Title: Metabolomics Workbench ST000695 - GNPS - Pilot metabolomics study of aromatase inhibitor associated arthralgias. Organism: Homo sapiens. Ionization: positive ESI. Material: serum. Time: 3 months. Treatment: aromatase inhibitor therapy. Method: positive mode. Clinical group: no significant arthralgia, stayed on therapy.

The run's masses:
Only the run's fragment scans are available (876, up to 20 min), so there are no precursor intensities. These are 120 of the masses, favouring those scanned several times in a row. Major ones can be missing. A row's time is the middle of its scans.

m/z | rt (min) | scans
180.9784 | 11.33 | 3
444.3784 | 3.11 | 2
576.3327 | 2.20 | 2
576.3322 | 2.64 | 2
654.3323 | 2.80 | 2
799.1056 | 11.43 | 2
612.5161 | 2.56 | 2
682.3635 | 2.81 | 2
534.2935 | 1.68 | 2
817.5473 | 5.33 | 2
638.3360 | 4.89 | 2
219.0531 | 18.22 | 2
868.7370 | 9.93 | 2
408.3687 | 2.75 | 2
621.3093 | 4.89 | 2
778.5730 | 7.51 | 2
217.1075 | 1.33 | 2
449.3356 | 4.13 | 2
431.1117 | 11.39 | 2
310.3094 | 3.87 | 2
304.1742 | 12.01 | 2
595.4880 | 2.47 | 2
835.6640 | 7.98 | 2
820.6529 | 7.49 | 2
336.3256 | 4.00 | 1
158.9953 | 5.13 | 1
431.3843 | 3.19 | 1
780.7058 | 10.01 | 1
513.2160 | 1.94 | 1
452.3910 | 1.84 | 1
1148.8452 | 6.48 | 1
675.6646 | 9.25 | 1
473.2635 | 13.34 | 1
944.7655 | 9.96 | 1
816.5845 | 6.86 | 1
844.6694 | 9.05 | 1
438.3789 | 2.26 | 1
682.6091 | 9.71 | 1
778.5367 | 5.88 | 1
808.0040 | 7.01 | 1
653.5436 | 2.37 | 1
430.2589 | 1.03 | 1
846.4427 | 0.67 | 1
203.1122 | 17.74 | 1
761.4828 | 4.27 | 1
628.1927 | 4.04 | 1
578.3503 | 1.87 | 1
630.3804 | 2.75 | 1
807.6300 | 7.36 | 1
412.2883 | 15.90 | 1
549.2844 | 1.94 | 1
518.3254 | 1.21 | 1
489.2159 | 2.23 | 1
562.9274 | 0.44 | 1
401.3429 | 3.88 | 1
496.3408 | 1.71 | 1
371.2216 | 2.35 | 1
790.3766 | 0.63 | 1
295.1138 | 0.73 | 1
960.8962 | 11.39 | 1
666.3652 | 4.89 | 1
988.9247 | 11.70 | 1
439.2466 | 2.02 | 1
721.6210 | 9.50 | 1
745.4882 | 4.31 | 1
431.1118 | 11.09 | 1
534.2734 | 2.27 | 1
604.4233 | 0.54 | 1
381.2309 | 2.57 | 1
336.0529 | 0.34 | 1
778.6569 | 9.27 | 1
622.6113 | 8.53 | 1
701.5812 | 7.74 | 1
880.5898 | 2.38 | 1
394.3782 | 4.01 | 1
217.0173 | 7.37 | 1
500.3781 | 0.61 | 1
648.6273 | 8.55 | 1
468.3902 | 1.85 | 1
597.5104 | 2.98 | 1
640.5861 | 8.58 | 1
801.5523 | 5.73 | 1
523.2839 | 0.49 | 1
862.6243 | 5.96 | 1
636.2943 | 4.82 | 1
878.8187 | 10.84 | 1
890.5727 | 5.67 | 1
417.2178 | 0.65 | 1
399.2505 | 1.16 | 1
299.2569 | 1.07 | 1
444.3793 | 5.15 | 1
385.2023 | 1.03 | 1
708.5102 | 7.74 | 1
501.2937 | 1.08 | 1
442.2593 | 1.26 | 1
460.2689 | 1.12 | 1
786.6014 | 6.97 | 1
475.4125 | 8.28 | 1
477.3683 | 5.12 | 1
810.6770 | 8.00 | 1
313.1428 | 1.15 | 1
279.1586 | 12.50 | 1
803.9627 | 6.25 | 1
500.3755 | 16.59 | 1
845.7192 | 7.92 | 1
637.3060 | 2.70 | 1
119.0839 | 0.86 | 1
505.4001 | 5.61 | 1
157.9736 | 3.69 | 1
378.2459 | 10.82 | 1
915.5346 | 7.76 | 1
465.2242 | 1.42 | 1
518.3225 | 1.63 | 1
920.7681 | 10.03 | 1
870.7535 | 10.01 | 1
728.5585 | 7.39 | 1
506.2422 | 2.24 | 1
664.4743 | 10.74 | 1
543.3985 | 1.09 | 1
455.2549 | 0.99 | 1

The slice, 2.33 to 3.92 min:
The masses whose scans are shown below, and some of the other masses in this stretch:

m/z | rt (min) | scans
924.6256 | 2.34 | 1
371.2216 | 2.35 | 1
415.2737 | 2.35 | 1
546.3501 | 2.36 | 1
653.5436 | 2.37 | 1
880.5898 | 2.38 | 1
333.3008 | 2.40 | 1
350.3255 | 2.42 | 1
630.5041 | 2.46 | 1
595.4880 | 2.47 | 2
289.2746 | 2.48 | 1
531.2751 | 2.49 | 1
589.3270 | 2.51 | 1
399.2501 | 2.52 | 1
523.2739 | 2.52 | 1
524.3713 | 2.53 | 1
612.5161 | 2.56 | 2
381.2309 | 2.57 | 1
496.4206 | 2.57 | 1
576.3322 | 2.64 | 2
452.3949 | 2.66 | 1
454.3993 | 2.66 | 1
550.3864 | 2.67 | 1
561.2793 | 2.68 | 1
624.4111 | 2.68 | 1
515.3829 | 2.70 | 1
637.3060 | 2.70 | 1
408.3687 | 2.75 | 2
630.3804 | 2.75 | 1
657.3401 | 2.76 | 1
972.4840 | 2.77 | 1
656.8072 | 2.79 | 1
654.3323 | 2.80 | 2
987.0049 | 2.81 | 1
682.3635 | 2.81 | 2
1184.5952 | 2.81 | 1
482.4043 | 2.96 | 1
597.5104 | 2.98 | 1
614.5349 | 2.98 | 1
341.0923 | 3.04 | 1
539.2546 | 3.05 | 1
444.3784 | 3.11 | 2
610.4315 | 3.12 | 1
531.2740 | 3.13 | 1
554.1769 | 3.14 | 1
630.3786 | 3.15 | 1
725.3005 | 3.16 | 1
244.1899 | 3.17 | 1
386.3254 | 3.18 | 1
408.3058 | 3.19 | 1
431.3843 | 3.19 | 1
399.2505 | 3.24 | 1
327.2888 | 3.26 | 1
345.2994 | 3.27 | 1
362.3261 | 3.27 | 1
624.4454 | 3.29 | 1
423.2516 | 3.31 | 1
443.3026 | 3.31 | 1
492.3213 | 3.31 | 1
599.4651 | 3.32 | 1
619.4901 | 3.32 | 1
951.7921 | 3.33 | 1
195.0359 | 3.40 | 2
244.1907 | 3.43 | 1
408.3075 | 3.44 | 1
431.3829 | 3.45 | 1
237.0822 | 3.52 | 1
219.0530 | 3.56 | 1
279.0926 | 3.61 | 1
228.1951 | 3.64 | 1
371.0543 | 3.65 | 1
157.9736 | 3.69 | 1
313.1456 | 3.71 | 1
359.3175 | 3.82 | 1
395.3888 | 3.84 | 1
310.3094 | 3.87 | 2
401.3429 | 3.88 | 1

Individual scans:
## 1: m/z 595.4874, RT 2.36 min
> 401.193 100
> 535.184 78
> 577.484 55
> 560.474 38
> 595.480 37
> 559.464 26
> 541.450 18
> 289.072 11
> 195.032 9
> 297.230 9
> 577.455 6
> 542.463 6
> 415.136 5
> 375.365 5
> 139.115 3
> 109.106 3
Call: Best ion formula, uncertain: C36H67O6+. This scan alone may not settle the call.

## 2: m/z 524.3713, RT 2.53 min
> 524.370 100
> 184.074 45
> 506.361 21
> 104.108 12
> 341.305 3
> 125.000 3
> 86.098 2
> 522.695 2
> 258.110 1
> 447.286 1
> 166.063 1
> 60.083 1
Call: Fragments are those of a lysophosphatidylcholine. Mass fits LPC 18:0, C26H54NO7P, as [M+H]+. Branching and the place of the chain on the backbone are not determined.
Peak formulas, by exact mass:
m/z 86.098 C5H12N+
m/z 104.108 C5H14NO+
m/z 125.000 C2H6O4P+
m/z 184.074 C5H15NO4P+
m/z 341.305 C21H41O3+
m/z 506.361 C26H53NO6P+ (H2O lost)
m/z 524.370 C26H55NO7P+ (precursor)

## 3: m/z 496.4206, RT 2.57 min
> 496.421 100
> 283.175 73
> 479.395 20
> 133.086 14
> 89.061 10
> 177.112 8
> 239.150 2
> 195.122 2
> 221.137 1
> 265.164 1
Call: C26H58NO7+; most likely C26H54O7 as [M+NH4]+. No structure assigned.
Peak formulas, by exact mass:
m/z 283.175 C12H27O7+
m/z 479.395 C26H55O7+ (NH3 lost)
m/z 496.421 C26H58NO7+ (precursor)

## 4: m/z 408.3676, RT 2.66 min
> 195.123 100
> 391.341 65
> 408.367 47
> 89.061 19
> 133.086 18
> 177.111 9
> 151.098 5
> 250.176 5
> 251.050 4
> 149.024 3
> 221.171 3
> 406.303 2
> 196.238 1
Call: [M+NH4]+ of C22H46O5; a weak lead is 2-[2-[2-(2-tetradecoxyethoxy)ethoxy]ethoxy]ethanol, CCCCCCCCCCCCCCOCCOCCOCCOCCO or something close to it.
Peak formulas, by exact mass:
m/z 151.098 C6H15O4+
m/z 195.123 C8H19O5+
m/z 391.341 C22H47O5+ (NH3 lost)
m/z 408.367 C22H50NO5+ (precursor)

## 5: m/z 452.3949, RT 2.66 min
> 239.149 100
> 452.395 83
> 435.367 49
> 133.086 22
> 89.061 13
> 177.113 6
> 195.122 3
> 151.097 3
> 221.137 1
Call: C24H54NO6+; most likely C24H50O6 as [M+NH4]+. No structure assigned.
Peak formulas, by exact mass:
m/z 239.149 C10H23O6+
m/z 435.367 C24H51O6+ (NH3 lost)
m/z 452.395 C24H54NO6+ (precursor)
Possible structures for C24H50O6 [M+NH4]+ (probability):
CCCCCCCCCCCCCCOCCOCCOCCOCCOCCO, p=0.43
CCCCCCCCCCCCC(C)OCCOCCOCCOCCOCCO (in silico), p=0.05
none of these, p=0.52

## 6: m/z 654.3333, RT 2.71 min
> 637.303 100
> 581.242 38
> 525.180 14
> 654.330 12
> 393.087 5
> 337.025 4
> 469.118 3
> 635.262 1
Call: Tentatively CC(C)(C)c1ccc(OP2(=O)OCC3(CO2)COP(=O)(Oc2ccc(C(C)(C)C)cc2C(C)(C)C)OC3)c(C(C)(C)C)c1 (C33H50O8P2, [M+NH4]+).
Peak formulas, by exact mass:
m/z 393.087 C15H23O8P2+
m/z 525.180 C25H35O8P2+
m/z 581.242 C29H43O8P2+ (C4H11N lost)
m/z 637.303 C33H51O8P2+ (NH3 lost)
m/z 654.330 C33H54NO8P2+ (precursor)
Possible structures for C33H50O8P2 [M+NH4]+ (probability):
CC(C)(C)c1ccc(OP2(=O)OCC3(CO2)COP(=O)(Oc2ccc(C(C)(C)C)cc2C(C)(C)C)OC3)c(C(C)(C)C)c1, p=0.63
none of these, p=0.37

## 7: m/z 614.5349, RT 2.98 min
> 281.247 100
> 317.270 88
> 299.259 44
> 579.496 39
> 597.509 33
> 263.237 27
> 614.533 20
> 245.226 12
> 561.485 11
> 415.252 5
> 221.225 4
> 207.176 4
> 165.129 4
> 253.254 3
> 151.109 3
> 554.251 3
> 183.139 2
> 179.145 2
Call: C36H72NO6+; most likely C36H68O6 as [M+NH4]+. No structure assigned.
Peak formulas, by exact mass:
m/z 245.226 C18H29+
m/z 263.237 C18H31O+
m/z 281.247 C18H33O2+
m/z 299.259 C18H35O3+
m/z 317.270 C18H37O4+
m/z 561.485 C36H65O4+ (2 H2O + NH3 lost)
m/z 579.496 C36H67O5+ (H2O + NH3 lost)
m/z 597.509 C36H69O6+ (NH3 lost)
m/z 614.533 C36H72NO6+ (precursor)

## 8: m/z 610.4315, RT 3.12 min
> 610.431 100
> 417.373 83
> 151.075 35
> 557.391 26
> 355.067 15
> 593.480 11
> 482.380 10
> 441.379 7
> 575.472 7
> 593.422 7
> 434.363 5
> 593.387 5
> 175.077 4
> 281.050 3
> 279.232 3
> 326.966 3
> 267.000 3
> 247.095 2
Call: Ion formula C34H60NO8+; adduct and structure open.
Peak formulas, by exact mass:
m/z 151.075 C9H11O2+
m/z 175.077 C11H11O2+
m/z 417.373 C28H49O2+
m/z 434.363 C27H48NO3+
m/z 557.391 C30H55NO8+•
m/z 610.431 C34H60NO8+ (precursor)

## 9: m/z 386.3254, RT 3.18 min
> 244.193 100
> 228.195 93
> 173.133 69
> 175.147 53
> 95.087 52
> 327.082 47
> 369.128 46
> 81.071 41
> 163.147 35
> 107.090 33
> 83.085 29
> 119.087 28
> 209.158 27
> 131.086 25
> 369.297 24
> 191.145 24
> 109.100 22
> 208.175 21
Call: Formula candidates: C22H44NO4+ 0.83. If C22H44NO4+: fragments: 244.193 C13H26NO3+, 228.195 C13H26NO2+, 191.145 C13H19O+, 175.147 C13H19+, 173.133 C13H17+, 131.086 C10H11+, 119.087 C9H11+, 95.087 C7H11+, 83.085 C6H11+.

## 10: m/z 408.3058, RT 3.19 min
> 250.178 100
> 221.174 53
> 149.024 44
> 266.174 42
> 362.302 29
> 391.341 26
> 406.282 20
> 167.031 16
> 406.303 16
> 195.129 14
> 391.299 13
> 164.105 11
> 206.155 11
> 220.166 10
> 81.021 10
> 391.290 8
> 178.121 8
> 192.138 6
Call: Mass differences fit CH2O2 to 362.302.

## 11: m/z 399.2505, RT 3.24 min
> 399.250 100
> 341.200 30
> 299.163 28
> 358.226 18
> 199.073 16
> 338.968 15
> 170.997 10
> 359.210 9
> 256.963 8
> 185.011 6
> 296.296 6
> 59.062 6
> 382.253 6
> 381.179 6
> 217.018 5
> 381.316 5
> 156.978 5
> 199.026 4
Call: Best ion formula, uncertain: C18H40O7P+. This scan alone may not settle the call.

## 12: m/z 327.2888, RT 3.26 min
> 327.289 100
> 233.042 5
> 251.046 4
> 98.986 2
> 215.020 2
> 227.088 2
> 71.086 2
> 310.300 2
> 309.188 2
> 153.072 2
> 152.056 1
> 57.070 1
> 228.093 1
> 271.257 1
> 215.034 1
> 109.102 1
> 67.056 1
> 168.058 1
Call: Ion formula C20H39O3+; adduct and structure open. Another ion of the same compound would help confirm this.

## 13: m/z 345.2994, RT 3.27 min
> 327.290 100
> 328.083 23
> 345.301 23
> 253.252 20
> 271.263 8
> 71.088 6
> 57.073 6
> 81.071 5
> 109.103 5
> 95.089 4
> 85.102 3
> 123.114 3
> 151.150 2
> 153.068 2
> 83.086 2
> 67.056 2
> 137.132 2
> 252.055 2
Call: Tentatively the lipid MG 17:0 (C20H40O4, [M+H]+).
Peak formulas, by exact mass:
m/z 81.071 C6H9+
m/z 109.103 C8H13+
m/z 253.252 C17H33O+ (C3H8O3 lost)
m/z 271.263 C17H35O2+ (C3H6O2 lost)
m/z 327.290 C20H39O3+ (H2O lost)
m/z 345.301 C20H41O4+ (precursor)

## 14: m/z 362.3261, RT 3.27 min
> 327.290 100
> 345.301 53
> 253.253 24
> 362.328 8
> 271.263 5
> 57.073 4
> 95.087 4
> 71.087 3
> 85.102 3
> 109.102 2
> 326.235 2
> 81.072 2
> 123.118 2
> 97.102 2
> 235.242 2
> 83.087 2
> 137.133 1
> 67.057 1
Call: Elutes with scan 13, and the two masses fit one molecule, C20H40O4, as [M+H]+ there and [M+NH4]+ here. Probably MG 17:0, C20H40O4, as [M+NH4]+.
Peak formulas, by exact mass:
m/z 253.253 C17H33O+
m/z 271.263 C17H35O2+ (C3H9NO2 lost)
m/z 327.290 C20H39O3+ (H2O + NH3 lost)
m/z 345.301 C20H41O4+ (NH3 lost)
m/z 362.328 C20H44NO4+ (precursor)

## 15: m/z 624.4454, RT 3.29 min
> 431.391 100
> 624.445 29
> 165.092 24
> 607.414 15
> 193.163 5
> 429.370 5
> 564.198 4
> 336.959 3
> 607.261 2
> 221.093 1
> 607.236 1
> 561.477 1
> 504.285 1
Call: C35H62NO8+; most likely C35H58O8 as [M+NH4]+. No structure assigned.
Peak formulas, by exact mass:
m/z 165.092 C10H13O2+
m/z 429.370 C29H49O2+
m/z 431.391 C29H51O2+
m/z 624.445 C35H62NO8+ (precursor)
Possible structures for C35H58O8 [M+NH4]+ (probability):
Cc1c(C)c2c(c(C)c1OC1OC(C(=O)O)C(O)C(O)C1O)CCC(C)(CCCC(C)CCCC(C)CCCC(C)C)O2 (in silico), p=0.23
none of these, p=0.77

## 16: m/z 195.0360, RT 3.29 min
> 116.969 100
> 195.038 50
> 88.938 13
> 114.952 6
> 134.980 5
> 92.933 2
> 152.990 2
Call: Reads as inorganic or metal-containing ion.

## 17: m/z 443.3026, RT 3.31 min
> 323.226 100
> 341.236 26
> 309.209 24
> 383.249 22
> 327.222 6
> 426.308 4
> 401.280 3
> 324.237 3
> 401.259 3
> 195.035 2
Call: Formula candidates: C23H44N2O4P+ 0.08.

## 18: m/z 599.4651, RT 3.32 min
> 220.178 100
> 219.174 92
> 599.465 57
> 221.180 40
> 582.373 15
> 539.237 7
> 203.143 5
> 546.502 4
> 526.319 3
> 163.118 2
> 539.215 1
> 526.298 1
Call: Best ion formula, uncertain: C36H64NaO5+. Another ion of the same compound would help confirm this.

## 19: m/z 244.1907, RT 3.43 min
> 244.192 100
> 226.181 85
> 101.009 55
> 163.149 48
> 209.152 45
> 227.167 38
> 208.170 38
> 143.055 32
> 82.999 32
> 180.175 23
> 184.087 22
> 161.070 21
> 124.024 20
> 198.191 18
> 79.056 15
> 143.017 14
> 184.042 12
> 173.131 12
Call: C13H26NO3+; most likely C13H25NO3 as [M+H]+. No structure assigned.

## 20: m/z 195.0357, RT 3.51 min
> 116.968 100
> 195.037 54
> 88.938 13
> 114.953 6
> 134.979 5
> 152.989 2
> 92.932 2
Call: Reads as inorganic or metal-containing ion.

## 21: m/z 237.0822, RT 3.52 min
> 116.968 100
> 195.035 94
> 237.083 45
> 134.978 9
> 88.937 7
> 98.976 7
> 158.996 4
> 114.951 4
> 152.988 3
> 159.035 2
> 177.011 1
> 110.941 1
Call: Reads as inorganic or metal-containing ion.

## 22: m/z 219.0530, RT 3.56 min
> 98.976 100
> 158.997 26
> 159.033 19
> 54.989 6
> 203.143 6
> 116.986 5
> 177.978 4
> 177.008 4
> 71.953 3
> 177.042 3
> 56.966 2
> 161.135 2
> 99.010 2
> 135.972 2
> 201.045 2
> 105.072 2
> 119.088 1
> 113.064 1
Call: Reads as metal adduct ion.

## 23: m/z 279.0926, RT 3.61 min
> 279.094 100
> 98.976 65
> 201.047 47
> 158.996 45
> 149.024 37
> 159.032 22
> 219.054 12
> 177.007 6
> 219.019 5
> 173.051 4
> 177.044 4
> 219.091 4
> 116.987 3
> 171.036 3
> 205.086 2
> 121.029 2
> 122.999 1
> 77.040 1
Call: Ion formula C18H16OP+; adduct and structure open. Much of the strong signal is not assigned to this ion.

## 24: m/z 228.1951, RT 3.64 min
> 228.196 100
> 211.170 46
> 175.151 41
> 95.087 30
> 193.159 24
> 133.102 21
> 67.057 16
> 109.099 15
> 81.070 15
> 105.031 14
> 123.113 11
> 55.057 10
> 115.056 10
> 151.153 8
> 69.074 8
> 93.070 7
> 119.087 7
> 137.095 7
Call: Mass differences fit NH3 to 211.170, H2O + NH3 to 193.159. Fragments with one fitting formula: 95.087 C7H11+.

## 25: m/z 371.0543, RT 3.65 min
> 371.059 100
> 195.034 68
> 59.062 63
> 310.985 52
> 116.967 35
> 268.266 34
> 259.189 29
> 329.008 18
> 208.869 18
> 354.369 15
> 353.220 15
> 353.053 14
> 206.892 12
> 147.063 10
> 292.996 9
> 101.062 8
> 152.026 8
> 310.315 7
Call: Mass differences fit C3H6 to 329.008.

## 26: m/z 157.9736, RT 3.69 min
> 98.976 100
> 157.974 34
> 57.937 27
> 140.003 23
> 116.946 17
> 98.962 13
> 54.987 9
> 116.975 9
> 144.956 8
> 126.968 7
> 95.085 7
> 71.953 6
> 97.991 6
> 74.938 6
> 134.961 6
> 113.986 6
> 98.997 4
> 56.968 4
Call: Reads as inorganic or metal-containing ion.

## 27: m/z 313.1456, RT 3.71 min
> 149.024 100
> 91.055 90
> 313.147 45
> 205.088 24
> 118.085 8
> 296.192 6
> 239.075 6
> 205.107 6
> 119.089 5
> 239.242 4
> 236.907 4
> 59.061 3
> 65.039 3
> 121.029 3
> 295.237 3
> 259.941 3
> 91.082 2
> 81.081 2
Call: [M+H]+ of C19H20O4; probably Benzyl butyl phthalate, CCCCOC(=O)c1ccccc1C(=O)OCc1ccccc1 or a near isomer. Class: Benzene and substituted derivatives.
Peak formulas, by exact mass:
m/z 91.055 C7H7+
m/z 149.024 C8H5O3+
m/z 205.088 C12H13O3+
m/z 313.147 C19H21O4+ (precursor)
Possible structures for C19H20O4 [M+H]+ (probability):
Benzyl butyl phthalate, CCCCOC(=O)c1ccccc1C(=O)OCc1ccccc1, p=0.44
none of these, p=0.56

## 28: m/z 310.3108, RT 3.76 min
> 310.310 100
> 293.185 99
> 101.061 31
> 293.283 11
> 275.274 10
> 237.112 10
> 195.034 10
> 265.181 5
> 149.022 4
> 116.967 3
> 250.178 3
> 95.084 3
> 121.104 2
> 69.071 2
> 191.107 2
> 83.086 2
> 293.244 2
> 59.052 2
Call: Ion formula C20H40NO+; adduct and structure open. This scan alone may not settle the call.

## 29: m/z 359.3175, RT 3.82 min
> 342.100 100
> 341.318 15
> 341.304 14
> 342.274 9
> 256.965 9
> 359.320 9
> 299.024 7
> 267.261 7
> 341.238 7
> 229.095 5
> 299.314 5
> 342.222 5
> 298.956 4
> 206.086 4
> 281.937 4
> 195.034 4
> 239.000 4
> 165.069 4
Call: Ion formula C21H43O4+; adduct and structure open. This scan alone may not settle the call.

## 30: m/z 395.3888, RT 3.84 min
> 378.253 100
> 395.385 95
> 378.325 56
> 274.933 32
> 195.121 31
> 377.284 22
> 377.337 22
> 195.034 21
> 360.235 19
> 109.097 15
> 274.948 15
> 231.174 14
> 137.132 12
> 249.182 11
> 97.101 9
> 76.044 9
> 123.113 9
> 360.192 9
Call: Fragments with one fitting formula: 97.101 C7H13+.

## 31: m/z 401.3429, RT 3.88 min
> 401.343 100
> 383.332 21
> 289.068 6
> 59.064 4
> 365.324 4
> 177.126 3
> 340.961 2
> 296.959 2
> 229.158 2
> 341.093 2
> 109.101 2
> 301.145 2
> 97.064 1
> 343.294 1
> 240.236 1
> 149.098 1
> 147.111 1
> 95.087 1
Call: C27H45O2+; most likely C27H44O2 as [M+H]+. No structure assigned.

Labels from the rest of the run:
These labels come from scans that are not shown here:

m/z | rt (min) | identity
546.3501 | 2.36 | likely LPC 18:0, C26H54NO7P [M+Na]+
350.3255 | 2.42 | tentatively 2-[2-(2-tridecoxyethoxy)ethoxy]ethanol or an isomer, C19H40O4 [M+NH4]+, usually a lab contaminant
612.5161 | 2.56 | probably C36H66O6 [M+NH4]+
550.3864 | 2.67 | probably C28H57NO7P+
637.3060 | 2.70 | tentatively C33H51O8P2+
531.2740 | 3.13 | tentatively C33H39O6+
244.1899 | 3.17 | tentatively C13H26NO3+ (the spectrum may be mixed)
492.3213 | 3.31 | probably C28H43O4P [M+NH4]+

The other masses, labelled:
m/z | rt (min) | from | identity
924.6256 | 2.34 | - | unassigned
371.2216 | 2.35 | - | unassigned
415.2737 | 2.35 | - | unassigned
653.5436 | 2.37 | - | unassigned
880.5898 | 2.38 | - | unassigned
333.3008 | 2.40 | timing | probably [M+H]+ of the molecule that gives 350.3255 (tentatively 2-[2-(2-tridecoxyethoxy)ethoxy]ethanol or an isomer), usually a lab contaminant
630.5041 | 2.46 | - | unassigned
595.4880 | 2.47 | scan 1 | tentatively C36H67O6+
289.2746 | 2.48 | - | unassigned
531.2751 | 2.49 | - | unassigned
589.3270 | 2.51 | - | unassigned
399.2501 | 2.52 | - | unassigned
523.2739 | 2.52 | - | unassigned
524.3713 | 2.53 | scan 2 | LPC 18:0, C26H54NO7P [M+H]+
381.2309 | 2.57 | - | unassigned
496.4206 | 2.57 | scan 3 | probably C26H54O7 [M+NH4]+, in a PEG-type series, so probably a contaminant
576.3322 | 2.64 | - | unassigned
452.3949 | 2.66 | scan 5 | probably C24H50O6 [M+NH4]+, in a PEG-type series, so probably a contaminant
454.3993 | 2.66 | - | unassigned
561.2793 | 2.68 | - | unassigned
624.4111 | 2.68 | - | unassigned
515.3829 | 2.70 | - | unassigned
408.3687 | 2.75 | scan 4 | tentatively 2-[2-[2-(2-tetradecoxyethoxy)ethoxy]ethoxy]ethanol or an isomer, C22H46O5 [M+NH4]+, usually a lab contaminant
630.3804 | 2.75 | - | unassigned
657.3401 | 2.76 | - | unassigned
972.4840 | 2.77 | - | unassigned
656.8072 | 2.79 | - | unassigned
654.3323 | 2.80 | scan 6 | tentatively CC(C)(C)c1ccc(OP2(=O)OCC3(CO2)COP(=O)(Oc2ccc(C(C)(C)C)cc2C(C)(C)C)OC3)c(C(C)(C)C)c1, C33H50O8P2 [M+NH4]+, usually a lab contaminant
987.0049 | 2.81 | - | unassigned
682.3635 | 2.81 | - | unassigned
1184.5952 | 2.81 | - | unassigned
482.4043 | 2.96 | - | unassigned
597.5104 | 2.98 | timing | probably [M+H]+ of the molecule that gives 614.5349 (C36H68O6)
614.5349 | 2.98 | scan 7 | probably C36H68O6 [M+NH4]+
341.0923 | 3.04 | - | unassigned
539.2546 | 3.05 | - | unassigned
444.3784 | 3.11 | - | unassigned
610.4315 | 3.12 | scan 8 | C34H60NO8+
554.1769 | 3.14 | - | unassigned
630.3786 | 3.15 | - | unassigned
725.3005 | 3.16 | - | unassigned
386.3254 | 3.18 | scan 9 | unassigned
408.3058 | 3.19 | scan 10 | unassigned
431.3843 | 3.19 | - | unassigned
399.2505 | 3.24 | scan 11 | tentatively C18H40O7P+
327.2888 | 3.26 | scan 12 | probably C20H39O3+
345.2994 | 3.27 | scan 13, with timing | probably [M+H]+ of the molecule that gives 362.3261 (likely MG 17:0)
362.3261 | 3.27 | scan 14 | likely MG 17:0, C20H40O4 [M+NH4]+
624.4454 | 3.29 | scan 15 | probably C35H58O8 [M+NH4]+
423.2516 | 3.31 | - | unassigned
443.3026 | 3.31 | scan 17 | unassigned
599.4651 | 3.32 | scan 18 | tentatively C36H64NaO5+
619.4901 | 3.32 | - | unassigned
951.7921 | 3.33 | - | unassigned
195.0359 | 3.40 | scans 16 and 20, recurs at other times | probably an inorganic or metal-containing ion (perhaps background, or a peak's tail)
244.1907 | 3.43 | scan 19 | probably C13H25NO3 [M+H]+
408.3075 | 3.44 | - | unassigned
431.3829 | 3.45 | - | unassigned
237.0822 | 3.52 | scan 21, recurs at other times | probably an inorganic or metal-containing ion (perhaps background, or a peak's tail)
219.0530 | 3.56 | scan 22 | probably a metal adduct ion
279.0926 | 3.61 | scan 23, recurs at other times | probably C18H16OP+ (the spectrum may be mixed) (perhaps background, or a peak's tail)
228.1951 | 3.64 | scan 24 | unassigned
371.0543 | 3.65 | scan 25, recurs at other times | unassigned (perhaps background, or a peak's tail)
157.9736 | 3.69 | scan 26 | probably an inorganic or metal-containing ion
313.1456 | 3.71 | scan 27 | likely Benzyl butyl phthalate or an isomer, C19H20O4 [M+H]+, usually a lab contaminant
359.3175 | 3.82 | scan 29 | probably C21H43O4+
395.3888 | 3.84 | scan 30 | unassigned
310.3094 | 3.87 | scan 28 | probably C20H40NO+
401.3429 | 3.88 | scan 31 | probably C27H44O2 [M+H]+

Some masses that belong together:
- At 2.42 min, 2 masses probably come from one molecule, tentatively 2-[2-(2-tridecoxyethoxy)ethoxy]ethanol or an isomer (C19H40O4), usually a lab contaminant: 350.3255 [M+NH4]+ and 333.3008 [M+H]+.
- At 2.98 min, 2 masses probably come from one molecule, C36H68O6: 614.5349 [M+NH4]+ and 597.5104 [M+H]+.
- At 3.27 min, 2 masses probably come from one molecule, likely MG 17:0 (C20H40O4): 362.3261 [M+NH4]+ and 345.2994 [M+H]+.